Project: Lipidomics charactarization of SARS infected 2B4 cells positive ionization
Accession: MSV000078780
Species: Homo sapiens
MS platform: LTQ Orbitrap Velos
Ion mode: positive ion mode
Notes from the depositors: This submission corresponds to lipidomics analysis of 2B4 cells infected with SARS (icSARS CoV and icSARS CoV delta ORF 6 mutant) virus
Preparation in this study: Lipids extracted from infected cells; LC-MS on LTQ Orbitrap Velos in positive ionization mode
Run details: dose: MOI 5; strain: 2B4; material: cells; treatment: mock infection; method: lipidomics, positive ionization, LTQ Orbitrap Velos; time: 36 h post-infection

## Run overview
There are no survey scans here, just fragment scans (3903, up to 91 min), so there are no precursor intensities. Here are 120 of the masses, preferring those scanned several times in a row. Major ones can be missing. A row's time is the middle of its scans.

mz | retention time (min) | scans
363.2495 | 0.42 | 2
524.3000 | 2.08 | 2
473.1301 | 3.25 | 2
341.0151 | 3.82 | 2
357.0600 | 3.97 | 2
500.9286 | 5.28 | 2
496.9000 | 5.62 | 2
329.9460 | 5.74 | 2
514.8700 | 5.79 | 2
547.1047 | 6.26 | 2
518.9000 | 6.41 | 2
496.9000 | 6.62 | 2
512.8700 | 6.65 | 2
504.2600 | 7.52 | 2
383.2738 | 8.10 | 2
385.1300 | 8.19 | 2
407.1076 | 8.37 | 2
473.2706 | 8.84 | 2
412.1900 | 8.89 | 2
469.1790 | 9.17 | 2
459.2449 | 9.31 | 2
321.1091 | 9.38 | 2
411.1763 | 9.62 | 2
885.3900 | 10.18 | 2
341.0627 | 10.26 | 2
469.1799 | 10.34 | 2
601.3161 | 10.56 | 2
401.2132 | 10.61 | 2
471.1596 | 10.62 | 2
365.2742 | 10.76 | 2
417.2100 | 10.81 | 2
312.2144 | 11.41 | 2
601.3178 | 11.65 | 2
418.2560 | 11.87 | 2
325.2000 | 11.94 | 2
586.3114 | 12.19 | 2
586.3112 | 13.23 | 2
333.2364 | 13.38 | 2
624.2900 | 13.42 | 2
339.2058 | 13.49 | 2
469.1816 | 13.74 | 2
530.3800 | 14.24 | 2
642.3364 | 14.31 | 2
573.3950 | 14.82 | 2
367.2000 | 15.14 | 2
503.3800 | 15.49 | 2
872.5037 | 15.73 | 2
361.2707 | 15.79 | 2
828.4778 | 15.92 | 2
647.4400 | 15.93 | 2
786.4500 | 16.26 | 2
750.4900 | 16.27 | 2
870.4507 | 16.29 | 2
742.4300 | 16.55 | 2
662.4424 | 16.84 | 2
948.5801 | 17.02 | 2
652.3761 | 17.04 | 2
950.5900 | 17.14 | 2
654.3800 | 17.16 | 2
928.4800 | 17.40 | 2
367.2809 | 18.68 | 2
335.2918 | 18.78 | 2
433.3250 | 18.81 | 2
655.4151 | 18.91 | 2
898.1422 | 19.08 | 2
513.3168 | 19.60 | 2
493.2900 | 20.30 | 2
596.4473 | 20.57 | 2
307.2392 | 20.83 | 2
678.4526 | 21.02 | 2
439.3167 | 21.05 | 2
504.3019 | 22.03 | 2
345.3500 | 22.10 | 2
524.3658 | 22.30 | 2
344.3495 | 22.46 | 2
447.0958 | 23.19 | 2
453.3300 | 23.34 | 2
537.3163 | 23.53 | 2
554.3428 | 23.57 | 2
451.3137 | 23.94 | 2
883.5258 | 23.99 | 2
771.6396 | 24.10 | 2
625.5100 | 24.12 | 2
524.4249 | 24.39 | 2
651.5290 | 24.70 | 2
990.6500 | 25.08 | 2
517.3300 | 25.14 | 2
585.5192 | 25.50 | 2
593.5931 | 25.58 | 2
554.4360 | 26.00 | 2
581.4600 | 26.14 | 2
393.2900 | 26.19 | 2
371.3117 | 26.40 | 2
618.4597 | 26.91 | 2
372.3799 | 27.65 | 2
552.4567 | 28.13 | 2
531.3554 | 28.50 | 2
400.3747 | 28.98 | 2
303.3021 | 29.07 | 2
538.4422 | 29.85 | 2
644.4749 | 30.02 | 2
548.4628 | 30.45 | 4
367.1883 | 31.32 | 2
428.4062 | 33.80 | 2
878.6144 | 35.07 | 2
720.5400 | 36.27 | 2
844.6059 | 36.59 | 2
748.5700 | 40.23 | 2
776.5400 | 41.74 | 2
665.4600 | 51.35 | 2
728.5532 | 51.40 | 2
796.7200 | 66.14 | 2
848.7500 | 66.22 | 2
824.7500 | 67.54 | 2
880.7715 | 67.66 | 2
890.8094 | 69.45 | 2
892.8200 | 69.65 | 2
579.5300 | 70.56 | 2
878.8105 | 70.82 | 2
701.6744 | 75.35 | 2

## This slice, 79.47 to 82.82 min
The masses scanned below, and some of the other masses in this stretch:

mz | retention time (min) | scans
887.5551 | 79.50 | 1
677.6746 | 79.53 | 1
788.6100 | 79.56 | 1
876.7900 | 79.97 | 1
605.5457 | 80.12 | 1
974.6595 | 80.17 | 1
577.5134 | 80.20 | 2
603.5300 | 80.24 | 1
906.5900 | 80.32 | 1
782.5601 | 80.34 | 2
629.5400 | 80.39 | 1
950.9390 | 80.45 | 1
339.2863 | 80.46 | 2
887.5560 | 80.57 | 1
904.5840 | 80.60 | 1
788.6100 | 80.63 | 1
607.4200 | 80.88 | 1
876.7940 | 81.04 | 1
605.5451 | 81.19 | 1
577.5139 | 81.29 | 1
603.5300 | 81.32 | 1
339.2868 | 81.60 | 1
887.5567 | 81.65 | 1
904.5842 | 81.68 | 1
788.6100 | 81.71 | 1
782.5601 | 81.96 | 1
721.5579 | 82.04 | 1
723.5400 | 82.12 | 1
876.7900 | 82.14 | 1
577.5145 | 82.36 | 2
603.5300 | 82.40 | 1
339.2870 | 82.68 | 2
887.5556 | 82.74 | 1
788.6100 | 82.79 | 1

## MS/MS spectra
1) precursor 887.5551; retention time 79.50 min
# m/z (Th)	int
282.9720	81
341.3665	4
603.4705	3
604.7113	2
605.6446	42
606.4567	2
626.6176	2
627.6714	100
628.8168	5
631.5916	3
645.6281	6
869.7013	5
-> Ion formula C45H85NaO13P+; adduct and structure open. This scan alone may not settle the call. Some main peaks are unassigned, so the spectrum may be mixed.

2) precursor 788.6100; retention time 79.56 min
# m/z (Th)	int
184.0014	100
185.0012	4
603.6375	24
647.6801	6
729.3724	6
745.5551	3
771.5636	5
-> Best ion formula, uncertain: C44H87NO8P+. This scan alone may not settle the call.

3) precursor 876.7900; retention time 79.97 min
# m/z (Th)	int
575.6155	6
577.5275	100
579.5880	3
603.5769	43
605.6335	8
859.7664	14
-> Best ion formula, uncertain: C55H106NO6+. This scan alone may not settle the call.

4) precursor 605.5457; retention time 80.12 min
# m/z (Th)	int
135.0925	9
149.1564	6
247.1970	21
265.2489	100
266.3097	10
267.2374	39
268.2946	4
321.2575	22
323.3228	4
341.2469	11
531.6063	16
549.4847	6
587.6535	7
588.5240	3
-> Best ion formula, uncertain: C39H73O4+.

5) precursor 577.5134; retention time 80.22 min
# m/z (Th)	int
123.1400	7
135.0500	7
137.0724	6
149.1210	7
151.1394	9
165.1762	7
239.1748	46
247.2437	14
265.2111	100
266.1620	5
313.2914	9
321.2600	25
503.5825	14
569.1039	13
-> Best ion formula, uncertain: C37H69O4+. This scan alone may not settle the call.

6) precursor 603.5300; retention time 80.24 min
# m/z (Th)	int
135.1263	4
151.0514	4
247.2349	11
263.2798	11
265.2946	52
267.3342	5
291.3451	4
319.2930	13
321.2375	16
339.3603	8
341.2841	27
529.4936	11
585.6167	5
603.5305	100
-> Ion formula C39H71O4+; adduct and structure open. This scan alone may not settle the call. Some main peaks are unassigned, so the spectrum may be mixed.

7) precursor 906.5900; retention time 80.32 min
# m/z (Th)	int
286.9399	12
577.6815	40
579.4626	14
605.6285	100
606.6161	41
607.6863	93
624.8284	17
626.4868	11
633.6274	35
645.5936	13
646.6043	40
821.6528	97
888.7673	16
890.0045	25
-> Best ion formula, uncertain: C47H87NO13P+. The selected precursor is its M+2 isotope peak.

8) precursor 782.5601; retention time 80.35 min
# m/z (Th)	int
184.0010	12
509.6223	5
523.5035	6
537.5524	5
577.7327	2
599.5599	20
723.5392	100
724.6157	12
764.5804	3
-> Ion formula C42H82NNaO8P+; adduct and structure open. This scan alone may not settle the call.

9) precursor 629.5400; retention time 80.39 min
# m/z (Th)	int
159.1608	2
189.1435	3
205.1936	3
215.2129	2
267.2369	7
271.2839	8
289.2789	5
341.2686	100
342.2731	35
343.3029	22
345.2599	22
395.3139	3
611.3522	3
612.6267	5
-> Tentative formulas, best first: C36H73N2O6+ 0.16.

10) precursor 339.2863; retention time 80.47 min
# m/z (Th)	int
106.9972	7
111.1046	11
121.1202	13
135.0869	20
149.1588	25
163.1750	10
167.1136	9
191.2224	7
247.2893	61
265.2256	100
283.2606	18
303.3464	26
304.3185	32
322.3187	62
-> Best ion formula, uncertain: C21H39O3+. This scan alone may not settle the call. Some main peaks are unassigned, so the spectrum may be mixed.

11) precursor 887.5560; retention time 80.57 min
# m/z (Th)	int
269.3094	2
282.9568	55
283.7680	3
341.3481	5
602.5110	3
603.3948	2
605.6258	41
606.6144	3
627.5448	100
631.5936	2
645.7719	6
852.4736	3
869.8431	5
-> Best ion formula, uncertain: C47H84O13P+. This ion alone may not settle the call.

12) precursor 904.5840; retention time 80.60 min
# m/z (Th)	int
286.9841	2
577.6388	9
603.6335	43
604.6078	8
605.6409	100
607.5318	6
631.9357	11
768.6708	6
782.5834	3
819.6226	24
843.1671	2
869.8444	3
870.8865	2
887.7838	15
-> Best ion formula, uncertain: C47H87NO13P+.

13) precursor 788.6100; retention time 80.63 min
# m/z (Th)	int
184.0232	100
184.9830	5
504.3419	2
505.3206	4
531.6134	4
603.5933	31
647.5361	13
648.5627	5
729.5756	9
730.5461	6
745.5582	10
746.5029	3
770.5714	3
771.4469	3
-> Tentatively the lipid PC 36:1 (C44H86NO8P, [M+H]+). This scan alone may not settle the call.
Fragment ions:
  184.0232: C7H6NO5+
  184.9830: C3H6O7P+
  648.5627: C37H79NO5P+
  729.5756: C42H82O7P+ (C2H5NO lost)

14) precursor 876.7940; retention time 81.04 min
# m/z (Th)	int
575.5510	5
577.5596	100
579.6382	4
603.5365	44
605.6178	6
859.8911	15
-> Ion formula C55H106NO6+; adduct and structure open. This scan alone may not settle the call.

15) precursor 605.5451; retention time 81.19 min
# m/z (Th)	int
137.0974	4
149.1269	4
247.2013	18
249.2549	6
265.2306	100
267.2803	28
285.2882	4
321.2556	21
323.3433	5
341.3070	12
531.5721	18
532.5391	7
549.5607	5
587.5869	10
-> Best ion formula, uncertain: C39H73O4+.

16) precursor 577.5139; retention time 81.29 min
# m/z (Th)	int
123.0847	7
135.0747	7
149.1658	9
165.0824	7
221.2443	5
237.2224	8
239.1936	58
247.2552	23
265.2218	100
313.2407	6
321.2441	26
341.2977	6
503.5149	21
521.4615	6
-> Ion formula C37H69O4+; adduct and structure open. This scan alone may not settle the call.

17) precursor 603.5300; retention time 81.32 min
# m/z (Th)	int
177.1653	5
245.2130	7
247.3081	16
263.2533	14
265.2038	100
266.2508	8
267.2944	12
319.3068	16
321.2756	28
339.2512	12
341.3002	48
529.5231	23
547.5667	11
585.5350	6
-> Best ion formula, uncertain: C39H71O4+.

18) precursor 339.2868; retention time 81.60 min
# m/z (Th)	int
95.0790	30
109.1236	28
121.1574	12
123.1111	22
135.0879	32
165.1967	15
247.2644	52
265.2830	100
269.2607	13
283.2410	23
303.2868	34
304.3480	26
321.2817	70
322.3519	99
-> Best ion formula, uncertain: C21H39O3+. Some main peaks are unassigned, so the spectrum may be mixed.

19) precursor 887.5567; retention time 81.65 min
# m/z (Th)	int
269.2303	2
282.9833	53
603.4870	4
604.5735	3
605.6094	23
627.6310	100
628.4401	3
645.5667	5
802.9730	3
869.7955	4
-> Best ion formula, uncertain: C47H84O13P+. This scan alone may not settle the call. Some main peaks are unassigned, so the spectrum may be mixed.

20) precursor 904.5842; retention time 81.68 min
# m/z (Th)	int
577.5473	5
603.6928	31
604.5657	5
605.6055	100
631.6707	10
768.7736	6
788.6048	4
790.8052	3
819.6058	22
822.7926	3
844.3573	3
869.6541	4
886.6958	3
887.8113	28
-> Best ion formula, uncertain: C47H87NO13P+.
Fragment ions:
  631.6707: C44H87O+

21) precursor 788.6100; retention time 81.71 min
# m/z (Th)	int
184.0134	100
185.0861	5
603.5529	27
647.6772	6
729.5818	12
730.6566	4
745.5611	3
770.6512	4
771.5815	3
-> Probably PC 36:1, C44H86NO8P, as [M+H]+. This scan alone may not settle the call.
Fragment ions:
  184.0134: C7H7NO3P+

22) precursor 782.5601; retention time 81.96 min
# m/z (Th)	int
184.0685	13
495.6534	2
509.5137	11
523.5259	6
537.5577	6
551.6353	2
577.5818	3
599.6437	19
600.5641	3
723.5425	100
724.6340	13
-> Best ion formula, uncertain: C44H81NO8P+. This scan alone may not settle the call. Some main peaks are unassigned, so the spectrum may be mixed.

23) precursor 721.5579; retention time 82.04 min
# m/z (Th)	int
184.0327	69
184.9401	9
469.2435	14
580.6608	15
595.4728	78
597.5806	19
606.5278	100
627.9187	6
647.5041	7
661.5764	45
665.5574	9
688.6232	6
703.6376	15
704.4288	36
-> Best ion formula, uncertain: C42H78N2O5P+. This scan alone may not settle the call.

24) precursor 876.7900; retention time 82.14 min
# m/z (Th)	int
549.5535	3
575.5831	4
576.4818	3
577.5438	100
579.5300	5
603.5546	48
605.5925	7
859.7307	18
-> Best ion formula, uncertain: C55H106NO6+. This scan alone may not settle the call.

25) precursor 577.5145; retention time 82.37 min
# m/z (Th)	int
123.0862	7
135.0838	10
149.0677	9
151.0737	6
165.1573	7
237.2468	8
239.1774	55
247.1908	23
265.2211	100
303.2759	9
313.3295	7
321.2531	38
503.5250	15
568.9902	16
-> Best ion formula, uncertain: C37H69O4+. This scan alone may not settle the call.

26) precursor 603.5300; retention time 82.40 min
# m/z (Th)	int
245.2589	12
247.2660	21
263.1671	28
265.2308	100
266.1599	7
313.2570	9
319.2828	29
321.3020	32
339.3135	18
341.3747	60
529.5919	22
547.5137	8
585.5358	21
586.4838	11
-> Best ion formula, uncertain: C39H71O4+.

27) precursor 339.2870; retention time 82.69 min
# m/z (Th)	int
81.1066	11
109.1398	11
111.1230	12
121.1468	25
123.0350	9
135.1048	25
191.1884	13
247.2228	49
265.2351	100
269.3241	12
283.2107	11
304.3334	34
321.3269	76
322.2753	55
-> Ion formula C21H39O3+; adduct and structure open. This scan alone may not settle the call. Some main peaks are unassigned, so the spectrum may be mixed.

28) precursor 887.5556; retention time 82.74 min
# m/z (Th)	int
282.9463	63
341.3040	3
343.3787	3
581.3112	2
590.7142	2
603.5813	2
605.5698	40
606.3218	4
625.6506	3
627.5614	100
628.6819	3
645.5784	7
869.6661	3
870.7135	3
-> Best ion formula, uncertain: C47H84O13P+. This scan alone may not settle the call.

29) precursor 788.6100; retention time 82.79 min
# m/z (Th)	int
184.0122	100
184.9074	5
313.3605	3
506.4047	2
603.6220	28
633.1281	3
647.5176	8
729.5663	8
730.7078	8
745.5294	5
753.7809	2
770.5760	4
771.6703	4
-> Best ion formula, uncertain: C44H87NO8P+. Likely class: Glycerophospholipids.

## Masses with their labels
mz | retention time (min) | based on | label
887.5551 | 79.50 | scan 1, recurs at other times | probably C45H85NaO13P+ (the spectrum may be mixed) (perhaps background, or a peak's tail)
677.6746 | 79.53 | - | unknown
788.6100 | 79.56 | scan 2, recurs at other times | tentatively C44H87NO8P+ (perhaps background, or a peak's tail)
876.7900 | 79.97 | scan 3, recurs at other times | tentatively C55H106NO6+ (perhaps background, or a peak's tail)
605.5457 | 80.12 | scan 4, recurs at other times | tentatively C39H73O4+ (perhaps background, or a peak's tail)
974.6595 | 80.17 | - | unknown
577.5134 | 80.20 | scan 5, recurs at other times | tentatively C37H69O4+ (perhaps background, or a peak's tail)
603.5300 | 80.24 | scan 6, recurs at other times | probably C39H71O4+ (the spectrum may be mixed) (perhaps background, or a peak's tail)
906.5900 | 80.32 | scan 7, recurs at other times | perhaps an isotope peak of C47H87NO13P+ (perhaps background, or a peak's tail)
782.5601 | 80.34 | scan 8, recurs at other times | probably C42H82NNaO8P+ (perhaps background, or a peak's tail)
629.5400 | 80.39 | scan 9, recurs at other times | unknown (perhaps background, or a peak's tail)
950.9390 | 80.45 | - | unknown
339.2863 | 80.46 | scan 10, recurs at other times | tentatively C21H39O3+ (the spectrum may be mixed) (perhaps background, or a peak's tail)
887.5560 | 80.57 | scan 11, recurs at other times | tentatively C47H84O13P+ (perhaps background, or a peak's tail)
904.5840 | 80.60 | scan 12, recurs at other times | tentatively C47H87NO13P+ (perhaps background, or a peak's tail)
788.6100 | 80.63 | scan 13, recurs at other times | tentatively PC 36:1, C44H86NO8P [M+H]+ (perhaps background, or a peak's tail)
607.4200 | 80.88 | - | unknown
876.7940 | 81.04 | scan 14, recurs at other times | probably C55H106NO6+ (perhaps background, or a peak's tail)
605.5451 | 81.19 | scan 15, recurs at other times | tentatively C39H73O4+ (perhaps background, or a peak's tail)
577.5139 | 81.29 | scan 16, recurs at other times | probably C37H69O4+ (perhaps background, or a peak's tail)
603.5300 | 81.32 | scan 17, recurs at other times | tentatively C39H71O4+ (perhaps background, or a peak's tail)
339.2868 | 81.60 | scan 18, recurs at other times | tentatively C21H39O3+ (the spectrum may be mixed) (perhaps background, or a peak's tail)
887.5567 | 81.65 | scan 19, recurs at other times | tentatively C47H84O13P+ (the spectrum may be mixed) (perhaps background, or a peak's tail)
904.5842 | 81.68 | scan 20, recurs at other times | tentatively C47H87NO13P+ (perhaps background, or a peak's tail)
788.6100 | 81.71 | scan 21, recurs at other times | likely PC 36:1, C44H86NO8P [M+H]+ (perhaps background, or a peak's tail)
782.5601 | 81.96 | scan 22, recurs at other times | tentatively C44H81NO8P+ (the spectrum may be mixed) (perhaps background, or a peak's tail)
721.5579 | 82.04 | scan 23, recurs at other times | tentatively C42H78N2O5P+ (perhaps background, or a peak's tail)
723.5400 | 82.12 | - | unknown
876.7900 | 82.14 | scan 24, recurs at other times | tentatively C55H106NO6+ (perhaps background, or a peak's tail)
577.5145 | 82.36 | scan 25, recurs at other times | tentatively C37H69O4+ (perhaps background, or a peak's tail)
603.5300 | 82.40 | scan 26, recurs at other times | tentatively C39H71O4+ (perhaps background, or a peak's tail)
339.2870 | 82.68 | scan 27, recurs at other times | probably C21H39O3+ (the spectrum may be mixed) (perhaps background, or a peak's tail)
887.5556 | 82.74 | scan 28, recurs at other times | tentatively C47H84O13P+ (perhaps background, or a peak's tail)
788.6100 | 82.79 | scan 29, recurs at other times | tentatively C44H87NO8P+ (perhaps background, or a peak's tail)